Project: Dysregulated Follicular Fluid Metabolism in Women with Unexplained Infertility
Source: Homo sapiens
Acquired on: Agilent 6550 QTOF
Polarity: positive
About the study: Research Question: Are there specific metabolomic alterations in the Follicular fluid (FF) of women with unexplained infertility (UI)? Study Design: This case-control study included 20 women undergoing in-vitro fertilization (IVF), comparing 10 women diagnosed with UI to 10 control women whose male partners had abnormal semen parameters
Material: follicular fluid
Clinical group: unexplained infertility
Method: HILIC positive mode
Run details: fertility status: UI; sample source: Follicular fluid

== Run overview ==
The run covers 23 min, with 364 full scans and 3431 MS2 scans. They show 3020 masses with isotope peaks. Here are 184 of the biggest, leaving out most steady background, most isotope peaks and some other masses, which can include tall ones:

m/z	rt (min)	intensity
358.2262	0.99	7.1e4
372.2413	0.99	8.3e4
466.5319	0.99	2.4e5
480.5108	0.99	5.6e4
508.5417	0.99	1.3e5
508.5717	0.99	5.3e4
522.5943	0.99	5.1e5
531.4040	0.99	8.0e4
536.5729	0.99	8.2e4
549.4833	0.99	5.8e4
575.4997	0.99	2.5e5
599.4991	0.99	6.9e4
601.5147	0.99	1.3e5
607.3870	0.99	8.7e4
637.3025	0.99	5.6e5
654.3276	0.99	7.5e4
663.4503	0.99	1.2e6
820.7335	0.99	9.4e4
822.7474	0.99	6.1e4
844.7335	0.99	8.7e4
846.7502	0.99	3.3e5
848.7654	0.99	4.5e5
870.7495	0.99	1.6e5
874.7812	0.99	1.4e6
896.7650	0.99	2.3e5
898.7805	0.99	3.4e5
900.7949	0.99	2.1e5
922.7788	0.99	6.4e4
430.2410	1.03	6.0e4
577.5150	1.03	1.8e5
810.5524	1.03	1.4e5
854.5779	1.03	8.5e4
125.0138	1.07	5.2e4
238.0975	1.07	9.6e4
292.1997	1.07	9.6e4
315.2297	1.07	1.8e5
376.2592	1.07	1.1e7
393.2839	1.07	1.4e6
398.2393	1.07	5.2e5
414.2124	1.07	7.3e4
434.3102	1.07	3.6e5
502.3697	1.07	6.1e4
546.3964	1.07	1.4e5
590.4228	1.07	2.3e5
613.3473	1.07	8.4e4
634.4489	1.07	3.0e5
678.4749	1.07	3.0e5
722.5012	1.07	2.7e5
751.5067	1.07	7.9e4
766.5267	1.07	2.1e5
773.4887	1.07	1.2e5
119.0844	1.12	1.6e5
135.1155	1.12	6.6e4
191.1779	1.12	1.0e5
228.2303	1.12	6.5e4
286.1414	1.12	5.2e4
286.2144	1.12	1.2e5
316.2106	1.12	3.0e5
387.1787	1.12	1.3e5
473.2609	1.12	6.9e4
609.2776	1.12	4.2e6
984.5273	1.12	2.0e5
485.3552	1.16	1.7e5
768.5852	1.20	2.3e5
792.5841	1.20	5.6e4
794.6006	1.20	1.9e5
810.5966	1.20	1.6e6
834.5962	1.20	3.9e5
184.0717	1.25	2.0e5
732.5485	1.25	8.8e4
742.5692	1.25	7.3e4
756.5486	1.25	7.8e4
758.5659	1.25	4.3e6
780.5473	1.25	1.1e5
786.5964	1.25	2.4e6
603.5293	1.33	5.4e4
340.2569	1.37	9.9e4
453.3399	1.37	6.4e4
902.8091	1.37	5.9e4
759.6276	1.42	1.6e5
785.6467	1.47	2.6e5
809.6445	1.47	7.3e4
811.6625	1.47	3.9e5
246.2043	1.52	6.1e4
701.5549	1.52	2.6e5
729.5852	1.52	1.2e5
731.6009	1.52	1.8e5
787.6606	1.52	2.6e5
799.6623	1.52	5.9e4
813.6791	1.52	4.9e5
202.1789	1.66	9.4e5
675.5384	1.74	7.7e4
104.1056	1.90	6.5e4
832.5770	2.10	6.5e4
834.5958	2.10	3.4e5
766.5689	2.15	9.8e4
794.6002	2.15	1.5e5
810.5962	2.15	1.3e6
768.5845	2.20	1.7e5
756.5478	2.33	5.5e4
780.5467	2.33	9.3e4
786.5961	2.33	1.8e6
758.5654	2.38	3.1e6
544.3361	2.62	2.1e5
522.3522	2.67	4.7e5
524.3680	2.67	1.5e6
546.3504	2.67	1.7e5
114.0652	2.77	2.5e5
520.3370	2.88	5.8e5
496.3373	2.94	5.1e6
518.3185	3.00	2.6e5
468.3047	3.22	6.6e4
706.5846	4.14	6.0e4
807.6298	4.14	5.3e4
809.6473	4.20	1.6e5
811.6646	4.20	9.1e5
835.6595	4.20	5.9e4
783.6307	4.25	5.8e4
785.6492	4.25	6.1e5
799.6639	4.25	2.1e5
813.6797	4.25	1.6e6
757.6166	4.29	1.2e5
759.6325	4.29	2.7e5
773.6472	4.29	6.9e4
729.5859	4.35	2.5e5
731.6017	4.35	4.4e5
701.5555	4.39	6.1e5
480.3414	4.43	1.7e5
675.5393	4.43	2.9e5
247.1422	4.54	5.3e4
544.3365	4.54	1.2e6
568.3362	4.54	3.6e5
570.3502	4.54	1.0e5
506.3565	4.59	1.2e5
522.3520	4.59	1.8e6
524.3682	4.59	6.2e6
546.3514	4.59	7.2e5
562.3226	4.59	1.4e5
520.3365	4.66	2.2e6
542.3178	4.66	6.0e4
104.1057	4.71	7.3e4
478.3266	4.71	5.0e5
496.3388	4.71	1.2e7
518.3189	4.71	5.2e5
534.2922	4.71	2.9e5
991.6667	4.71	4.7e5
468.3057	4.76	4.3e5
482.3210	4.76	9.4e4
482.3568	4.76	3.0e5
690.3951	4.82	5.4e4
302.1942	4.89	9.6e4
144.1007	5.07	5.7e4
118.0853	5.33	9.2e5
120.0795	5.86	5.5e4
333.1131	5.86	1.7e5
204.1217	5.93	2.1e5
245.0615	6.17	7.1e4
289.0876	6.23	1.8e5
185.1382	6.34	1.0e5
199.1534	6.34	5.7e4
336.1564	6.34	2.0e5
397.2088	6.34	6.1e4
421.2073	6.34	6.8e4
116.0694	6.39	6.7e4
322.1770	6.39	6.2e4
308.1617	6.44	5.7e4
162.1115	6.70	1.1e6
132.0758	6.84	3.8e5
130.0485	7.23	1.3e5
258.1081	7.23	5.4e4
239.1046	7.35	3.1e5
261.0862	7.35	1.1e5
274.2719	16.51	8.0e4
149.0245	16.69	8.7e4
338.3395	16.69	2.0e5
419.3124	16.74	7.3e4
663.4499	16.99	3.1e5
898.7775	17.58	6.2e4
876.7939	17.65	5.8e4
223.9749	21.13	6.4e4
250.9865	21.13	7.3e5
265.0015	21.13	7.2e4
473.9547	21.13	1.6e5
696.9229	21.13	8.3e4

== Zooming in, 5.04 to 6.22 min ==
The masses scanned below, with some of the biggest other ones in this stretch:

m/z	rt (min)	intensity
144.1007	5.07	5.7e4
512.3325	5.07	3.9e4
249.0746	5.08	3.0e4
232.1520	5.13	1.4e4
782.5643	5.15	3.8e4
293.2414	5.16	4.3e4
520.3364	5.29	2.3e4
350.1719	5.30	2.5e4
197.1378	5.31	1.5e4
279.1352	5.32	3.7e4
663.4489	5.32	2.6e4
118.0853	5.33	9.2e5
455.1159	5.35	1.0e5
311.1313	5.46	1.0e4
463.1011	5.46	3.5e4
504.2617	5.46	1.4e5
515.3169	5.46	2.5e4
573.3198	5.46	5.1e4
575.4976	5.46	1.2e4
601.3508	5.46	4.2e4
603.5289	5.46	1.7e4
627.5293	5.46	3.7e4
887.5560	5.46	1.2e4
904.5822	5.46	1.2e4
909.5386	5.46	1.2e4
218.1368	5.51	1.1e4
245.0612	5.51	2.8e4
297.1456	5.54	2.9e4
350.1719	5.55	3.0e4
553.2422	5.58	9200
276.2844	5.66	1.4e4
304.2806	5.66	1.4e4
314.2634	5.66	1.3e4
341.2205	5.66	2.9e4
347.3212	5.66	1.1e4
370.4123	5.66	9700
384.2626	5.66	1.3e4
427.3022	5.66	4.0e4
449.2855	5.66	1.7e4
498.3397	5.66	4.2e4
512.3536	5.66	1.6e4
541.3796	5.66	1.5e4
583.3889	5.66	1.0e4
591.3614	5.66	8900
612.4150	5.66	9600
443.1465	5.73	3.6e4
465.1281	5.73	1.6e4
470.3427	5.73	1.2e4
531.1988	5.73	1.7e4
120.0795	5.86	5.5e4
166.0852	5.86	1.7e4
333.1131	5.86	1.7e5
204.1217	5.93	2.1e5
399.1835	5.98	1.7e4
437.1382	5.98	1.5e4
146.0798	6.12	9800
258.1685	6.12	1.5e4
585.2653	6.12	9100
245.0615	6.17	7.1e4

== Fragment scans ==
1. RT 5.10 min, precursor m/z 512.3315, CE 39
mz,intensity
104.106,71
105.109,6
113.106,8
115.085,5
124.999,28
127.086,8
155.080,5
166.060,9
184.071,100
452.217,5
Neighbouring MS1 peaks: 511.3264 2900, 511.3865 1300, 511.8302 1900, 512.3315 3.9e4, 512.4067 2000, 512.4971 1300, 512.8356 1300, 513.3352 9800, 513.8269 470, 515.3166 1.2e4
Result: A weak lead: LPC 16:0;O, C24H50NO8P, [M+H]+. The call may need more than this one scan. Estimated probability 0.56.
Peak assignments:
- 104.106 = C5H14NO+
- 124.999 = C2H6O4P+
- 184.071 = C5H15NO4P+

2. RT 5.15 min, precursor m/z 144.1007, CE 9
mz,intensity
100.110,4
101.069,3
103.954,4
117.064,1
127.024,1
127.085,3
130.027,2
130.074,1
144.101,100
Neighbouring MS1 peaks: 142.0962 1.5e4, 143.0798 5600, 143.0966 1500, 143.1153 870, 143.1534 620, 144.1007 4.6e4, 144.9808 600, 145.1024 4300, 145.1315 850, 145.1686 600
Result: The ion is C7H14NO2+. This scan alone may not settle the call.

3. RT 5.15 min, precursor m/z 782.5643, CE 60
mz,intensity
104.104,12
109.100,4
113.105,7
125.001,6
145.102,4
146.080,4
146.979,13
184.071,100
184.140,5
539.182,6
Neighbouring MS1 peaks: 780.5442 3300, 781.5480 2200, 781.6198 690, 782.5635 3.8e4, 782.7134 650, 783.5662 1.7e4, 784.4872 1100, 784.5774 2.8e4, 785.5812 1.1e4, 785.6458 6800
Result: Probably PC 36:4, C44H80NO8P, as [M+H]+. Estimated probability 0.74.
Peak assignments:
- 109.100 = C8H13+
- 146.080 = C6H12NO3+
- 184.071 = C5H15NO4P+

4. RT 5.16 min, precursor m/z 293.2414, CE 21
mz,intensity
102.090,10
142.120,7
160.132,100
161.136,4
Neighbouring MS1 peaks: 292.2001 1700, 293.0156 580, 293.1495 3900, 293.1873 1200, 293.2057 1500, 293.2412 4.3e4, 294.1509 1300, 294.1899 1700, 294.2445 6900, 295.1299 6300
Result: [M+H]+ of C14H32N2O4; best candidate, uncertain: Edetol, CC(O)CN(CCN(CC(C)O)CC(C)O)CC(C)O. The call may need more than this one scan. Estimated probability 0.57.
Chance of each structure for C14H32N2O4 [M+H]+:
- Edetol, CC(O)CN(CCN(CC(C)O)CC(C)O)CC(C)O (0.57)
- none of these (0.43)
Peak assignments:
- 102.090 = C5H12NO+ (C9H21NO3 lost)
- 160.132 = C8H18NO2+ (C6H15NO2 lost)

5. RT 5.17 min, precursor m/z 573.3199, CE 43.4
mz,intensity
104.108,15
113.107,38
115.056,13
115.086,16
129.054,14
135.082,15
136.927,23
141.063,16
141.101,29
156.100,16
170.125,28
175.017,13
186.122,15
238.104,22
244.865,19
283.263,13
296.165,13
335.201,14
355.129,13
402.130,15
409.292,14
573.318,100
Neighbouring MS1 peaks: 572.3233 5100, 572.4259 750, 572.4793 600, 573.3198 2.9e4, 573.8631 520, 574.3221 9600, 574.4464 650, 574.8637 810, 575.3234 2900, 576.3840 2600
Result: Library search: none. No confident formula. Fragments with one fitting formula: 156.100 C8H14NO2+, 141.101 C7H13N2O+, 115.086 C5H11N2O+, 113.107 C6H13N2+.

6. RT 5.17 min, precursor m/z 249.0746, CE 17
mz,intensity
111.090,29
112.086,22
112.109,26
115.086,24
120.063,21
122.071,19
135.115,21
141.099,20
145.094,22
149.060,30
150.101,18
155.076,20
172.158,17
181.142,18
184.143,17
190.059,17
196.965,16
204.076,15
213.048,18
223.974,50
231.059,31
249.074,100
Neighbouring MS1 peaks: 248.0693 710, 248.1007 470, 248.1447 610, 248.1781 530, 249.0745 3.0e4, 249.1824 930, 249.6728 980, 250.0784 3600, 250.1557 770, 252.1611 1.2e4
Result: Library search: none. No confident formula. Fragments with one fitting formula: 115.086 C5H11N2O+, 112.086 C5H10N3+.

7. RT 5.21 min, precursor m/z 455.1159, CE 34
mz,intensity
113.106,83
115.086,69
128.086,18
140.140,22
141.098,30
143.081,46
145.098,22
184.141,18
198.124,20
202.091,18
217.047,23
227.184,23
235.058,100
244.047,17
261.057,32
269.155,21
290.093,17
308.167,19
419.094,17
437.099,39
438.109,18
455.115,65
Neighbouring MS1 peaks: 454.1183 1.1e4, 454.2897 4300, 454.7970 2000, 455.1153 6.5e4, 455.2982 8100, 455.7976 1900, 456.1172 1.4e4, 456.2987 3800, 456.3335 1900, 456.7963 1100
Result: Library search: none. No confident formula. Precursor loses 2 H2O to 419.094. Fragments with one fitting formula: 115.086 C5H11N2O+, 113.106 C6H13N2+.

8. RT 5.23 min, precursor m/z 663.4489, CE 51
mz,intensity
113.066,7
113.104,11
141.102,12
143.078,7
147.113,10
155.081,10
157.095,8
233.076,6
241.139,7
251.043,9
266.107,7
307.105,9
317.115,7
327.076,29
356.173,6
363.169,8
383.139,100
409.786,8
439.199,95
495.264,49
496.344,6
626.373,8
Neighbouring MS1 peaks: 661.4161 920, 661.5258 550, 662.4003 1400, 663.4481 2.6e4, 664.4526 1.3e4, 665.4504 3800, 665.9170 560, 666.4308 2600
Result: The ion is C42H64O4P+. This scan alone may not settle the call.

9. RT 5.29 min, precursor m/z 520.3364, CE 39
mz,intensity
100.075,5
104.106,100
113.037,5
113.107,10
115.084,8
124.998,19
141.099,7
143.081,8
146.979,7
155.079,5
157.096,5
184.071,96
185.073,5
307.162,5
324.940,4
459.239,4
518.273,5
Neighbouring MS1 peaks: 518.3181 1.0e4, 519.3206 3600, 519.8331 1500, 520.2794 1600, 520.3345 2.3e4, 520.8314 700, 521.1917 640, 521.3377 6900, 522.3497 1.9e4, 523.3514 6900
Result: C26H51NO7P+; most likely C26H50NO7P as [M+H]+. No structure assigned. Estimated probability 0.81. Class: Glycerophospholipids.
Peak assignments:
- 100.075 = C5H10NO+
- 104.106 = C5H14NO+
- 113.037 = C9H5+
- 124.998 = C2H6O4P+
- 184.071 = C5H15NO4P+

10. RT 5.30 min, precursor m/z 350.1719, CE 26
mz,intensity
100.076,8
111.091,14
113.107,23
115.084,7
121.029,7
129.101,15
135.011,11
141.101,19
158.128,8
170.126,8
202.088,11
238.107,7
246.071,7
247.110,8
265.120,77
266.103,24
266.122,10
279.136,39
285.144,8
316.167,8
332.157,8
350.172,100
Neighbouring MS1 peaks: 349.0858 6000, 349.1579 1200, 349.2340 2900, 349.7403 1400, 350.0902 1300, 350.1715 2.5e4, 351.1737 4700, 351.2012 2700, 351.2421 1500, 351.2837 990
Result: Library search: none. No confident formula. Fragments with one fitting formula: 158.128 C7H16N3O+, 141.101 C7H13N2O+, 129.101 C6H13N2O+, 113.107 C6H13N2+.

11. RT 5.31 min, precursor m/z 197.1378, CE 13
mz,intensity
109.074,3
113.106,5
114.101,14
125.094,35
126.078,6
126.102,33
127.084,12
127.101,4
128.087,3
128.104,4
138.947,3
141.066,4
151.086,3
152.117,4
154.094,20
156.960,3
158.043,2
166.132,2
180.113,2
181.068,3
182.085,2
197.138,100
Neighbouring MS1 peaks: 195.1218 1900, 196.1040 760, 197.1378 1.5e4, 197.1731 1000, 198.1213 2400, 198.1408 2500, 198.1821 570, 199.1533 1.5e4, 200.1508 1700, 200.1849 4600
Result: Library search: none. No confident formula. Precursor loses CH3NO to 152.117. Fragments with one fitting formula: 152.117 C8H14N3+, 126.102 C6H12N3+, 114.101 C5H12N3+, 113.106 C6H13N2+.

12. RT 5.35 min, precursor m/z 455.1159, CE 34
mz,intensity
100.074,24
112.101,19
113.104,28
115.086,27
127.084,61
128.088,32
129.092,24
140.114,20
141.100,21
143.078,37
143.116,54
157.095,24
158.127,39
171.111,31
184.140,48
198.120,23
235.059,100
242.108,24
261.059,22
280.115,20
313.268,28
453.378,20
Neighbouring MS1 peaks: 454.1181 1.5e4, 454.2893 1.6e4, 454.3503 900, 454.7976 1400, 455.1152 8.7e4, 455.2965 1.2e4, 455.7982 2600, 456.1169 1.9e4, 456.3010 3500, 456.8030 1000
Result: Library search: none. No confident formula. Fragments with one fitting formula: 143.116 C7H15N2O+, 115.086 C5H11N2O+.

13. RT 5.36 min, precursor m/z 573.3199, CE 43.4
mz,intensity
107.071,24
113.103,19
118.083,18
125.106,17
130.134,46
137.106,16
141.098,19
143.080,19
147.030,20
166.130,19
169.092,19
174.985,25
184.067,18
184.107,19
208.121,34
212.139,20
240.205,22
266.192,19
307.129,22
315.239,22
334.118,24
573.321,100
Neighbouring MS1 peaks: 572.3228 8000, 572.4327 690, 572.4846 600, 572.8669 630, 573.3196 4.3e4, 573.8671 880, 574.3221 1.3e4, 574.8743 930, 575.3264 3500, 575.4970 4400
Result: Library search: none. No confident formula. Fragments with one fitting formula: 137.106 C8H13N2+, 125.106 C7H13N2+.

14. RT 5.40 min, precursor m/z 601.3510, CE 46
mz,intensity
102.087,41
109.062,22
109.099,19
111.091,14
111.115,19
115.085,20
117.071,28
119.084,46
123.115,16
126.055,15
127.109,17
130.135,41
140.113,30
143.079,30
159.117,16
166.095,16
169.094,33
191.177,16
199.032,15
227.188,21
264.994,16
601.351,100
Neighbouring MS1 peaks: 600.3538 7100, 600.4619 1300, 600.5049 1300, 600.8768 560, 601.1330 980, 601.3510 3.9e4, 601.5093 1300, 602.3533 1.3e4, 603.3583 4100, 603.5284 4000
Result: Best ion formula, uncertain: C27H49N6O9+. The call may need more than this one scan. Estimated probability 0.75.
Peak assignments:
- 109.062 = C5H7N3+•
- 109.099 = C8H13+
- 111.091 = C6H11N2+
- 111.115 = C8H15+
- 115.085 = C5H11N2O+
- 119.084 = C9H11+
- 123.115 = C9H15+
- 126.055 = C6H8NO2+
- 166.095 = C6H10N6+•
- 169.094 = C6H11N5O+•
- 191.177 = C14H23+
- 199.032 = C7H7N2O5+
- 601.351 = C27H49N6O9+ precursor

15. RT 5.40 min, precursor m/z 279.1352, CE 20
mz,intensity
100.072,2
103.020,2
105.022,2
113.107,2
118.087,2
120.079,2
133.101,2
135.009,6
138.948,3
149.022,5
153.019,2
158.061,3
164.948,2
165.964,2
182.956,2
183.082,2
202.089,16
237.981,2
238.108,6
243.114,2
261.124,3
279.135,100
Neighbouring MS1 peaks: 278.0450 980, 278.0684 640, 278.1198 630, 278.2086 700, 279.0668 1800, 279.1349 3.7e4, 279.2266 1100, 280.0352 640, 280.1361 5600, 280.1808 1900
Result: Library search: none. No confident formula. Precursor loses H2O to 261.124, 2 H2O to 243.114. Fragments with one fitting formula: 120.079 C8H10N+, 113.107 C6H13N2+.

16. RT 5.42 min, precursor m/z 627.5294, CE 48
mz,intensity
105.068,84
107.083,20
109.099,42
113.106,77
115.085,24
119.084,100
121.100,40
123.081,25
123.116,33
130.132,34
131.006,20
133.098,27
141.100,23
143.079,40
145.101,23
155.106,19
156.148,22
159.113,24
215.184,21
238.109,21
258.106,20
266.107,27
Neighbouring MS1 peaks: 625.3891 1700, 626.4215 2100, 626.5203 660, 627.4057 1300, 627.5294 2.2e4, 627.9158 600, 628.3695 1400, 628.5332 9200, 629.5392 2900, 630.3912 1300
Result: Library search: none. No confident formula. Fragments with one fitting formula: 156.148 C8H18N3+, 130.132 C6H16N3+, 121.100 C9H13+, 115.085 C5H11N2O+.

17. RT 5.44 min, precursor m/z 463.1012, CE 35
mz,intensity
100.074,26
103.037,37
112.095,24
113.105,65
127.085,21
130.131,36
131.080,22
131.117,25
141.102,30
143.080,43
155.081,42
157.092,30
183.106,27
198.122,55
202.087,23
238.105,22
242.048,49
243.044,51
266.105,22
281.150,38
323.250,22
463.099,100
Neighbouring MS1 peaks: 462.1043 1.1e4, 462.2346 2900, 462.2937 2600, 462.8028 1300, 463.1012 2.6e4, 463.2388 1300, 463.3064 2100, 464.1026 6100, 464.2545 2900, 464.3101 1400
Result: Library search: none. No confident formula. Fragments with one fitting formula: 143.080 C6H11N2O2+, 131.117 C6H15N2O+, 131.080 C5H11N2O2+, 100.074 C5H10NO+.

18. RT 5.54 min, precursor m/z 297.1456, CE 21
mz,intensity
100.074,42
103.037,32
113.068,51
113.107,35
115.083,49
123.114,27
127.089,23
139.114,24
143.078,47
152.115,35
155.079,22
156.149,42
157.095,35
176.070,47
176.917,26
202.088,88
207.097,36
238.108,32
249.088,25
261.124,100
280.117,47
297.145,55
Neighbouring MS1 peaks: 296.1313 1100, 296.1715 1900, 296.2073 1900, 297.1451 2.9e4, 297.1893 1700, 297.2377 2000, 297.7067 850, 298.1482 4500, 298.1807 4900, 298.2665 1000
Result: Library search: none. No confident formula. Precursor loses 2 H2O to 261.124. Fragments with one fitting formula: 100.074 C5H10NO+.

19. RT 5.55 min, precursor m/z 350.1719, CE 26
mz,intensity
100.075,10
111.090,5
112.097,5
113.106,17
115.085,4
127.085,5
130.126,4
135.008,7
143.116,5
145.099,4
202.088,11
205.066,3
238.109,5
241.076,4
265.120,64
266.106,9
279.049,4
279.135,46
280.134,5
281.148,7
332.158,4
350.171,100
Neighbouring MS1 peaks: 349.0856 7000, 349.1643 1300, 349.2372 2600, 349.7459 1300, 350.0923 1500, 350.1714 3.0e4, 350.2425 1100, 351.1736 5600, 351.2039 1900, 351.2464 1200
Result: Probably not a sample metabolite as such: iron adduct ion, FeC15H34O5+. Estimated probability 0.57.

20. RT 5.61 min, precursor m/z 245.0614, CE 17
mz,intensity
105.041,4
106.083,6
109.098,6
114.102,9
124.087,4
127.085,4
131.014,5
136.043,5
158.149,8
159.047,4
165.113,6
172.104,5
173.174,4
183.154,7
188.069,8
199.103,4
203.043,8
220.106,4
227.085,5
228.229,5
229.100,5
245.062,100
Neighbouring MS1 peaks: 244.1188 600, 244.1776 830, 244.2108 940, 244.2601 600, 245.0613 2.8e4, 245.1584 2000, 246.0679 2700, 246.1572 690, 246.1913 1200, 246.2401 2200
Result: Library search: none. No confident formula.

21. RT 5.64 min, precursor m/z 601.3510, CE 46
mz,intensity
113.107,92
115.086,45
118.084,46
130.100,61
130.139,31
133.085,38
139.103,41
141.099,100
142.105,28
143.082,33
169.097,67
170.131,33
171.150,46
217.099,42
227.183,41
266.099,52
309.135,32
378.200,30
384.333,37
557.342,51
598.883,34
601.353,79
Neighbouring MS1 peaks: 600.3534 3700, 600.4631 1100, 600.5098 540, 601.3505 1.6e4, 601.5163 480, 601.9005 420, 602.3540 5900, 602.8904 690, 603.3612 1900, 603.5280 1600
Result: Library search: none. No confident formula. Fragments with one fitting formula: 115.086 C5H11N2O+, 113.107 C6H13N2+.

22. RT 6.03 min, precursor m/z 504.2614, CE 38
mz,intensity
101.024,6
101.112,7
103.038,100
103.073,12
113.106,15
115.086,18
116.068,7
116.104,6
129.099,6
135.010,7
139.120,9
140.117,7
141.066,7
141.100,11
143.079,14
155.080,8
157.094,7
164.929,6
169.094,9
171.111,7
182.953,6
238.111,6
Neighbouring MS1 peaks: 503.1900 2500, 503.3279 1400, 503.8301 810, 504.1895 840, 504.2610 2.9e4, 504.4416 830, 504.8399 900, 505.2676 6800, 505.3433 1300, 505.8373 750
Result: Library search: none. No confident formula. Fragments with one fitting formula: 171.111 C8H15N2O2+, 155.080 C7H11N2O2+, 141.100 C7H13N2O+, 103.038 C4H7O3+.

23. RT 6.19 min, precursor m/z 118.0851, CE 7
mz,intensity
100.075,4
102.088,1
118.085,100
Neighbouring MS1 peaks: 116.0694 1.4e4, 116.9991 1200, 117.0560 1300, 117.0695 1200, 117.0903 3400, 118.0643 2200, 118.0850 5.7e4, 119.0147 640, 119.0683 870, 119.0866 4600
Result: Best ion formula, uncertain: C5H12NO2+. This scan alone may not settle the call. Estimated probability 0.89.
Peak assignments:
- 100.075 = C5H10NO+ (H2O lost)
- 118.085 = C5H12NO2+ precursor

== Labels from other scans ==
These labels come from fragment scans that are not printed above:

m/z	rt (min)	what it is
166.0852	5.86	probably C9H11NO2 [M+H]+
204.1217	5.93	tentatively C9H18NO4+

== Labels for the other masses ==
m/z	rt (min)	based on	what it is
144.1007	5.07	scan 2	probably C7H14NO2+
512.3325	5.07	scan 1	tentatively LPC 16:0;O, C24H50NO8P [M+H]+
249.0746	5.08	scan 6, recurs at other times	unassigned (perhaps background, or a peak's tail)
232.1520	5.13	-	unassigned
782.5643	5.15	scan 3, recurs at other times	likely PC 36:4, C44H80NO8P [M+H]+ (perhaps background, or a peak's tail)
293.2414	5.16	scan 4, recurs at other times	tentatively Edetol, C14H32N2O4 [M+H]+, usually a lab contaminant (perhaps background, or a peak's tail)
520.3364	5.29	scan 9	probably C26H50NO7P [M+H]+
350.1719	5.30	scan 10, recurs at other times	unassigned (perhaps background, or a peak's tail)
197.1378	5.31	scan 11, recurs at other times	unassigned (perhaps background, or a peak's tail)
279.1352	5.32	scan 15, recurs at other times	unassigned (perhaps background, or a peak's tail)
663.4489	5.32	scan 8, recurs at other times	probably C42H64O4P+ (perhaps background, or a peak's tail)
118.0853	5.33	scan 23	tentatively C5H12NO2+
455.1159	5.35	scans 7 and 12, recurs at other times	unassigned (perhaps background, or a peak's tail)
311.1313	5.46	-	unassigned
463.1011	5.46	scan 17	unassigned
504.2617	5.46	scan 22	unassigned
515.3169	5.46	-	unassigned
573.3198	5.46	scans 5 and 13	unassigned
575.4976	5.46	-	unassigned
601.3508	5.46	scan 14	tentatively C27H49N6O9+
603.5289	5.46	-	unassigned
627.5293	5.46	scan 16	unassigned
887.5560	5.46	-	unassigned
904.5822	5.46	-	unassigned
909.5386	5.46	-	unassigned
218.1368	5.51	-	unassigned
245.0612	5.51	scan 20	unassigned
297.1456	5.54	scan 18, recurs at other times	unassigned (perhaps background, or a peak's tail)
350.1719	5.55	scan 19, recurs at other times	probably an iron adduct ion (perhaps background, or a peak's tail)
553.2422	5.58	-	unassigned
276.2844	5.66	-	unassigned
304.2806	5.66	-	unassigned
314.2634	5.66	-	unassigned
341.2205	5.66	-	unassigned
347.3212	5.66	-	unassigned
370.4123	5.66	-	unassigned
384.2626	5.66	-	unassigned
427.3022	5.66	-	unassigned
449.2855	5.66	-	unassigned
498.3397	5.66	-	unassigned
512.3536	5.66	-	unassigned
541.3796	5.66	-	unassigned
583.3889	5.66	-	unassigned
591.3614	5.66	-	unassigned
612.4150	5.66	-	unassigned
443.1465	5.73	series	probably an ethoxylated polymer, one of a series 44.026 Da apart in neutral mass
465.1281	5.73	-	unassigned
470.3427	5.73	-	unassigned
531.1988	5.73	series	probably an ethoxylated polymer, one of a series 44.026 Da apart in neutral mass
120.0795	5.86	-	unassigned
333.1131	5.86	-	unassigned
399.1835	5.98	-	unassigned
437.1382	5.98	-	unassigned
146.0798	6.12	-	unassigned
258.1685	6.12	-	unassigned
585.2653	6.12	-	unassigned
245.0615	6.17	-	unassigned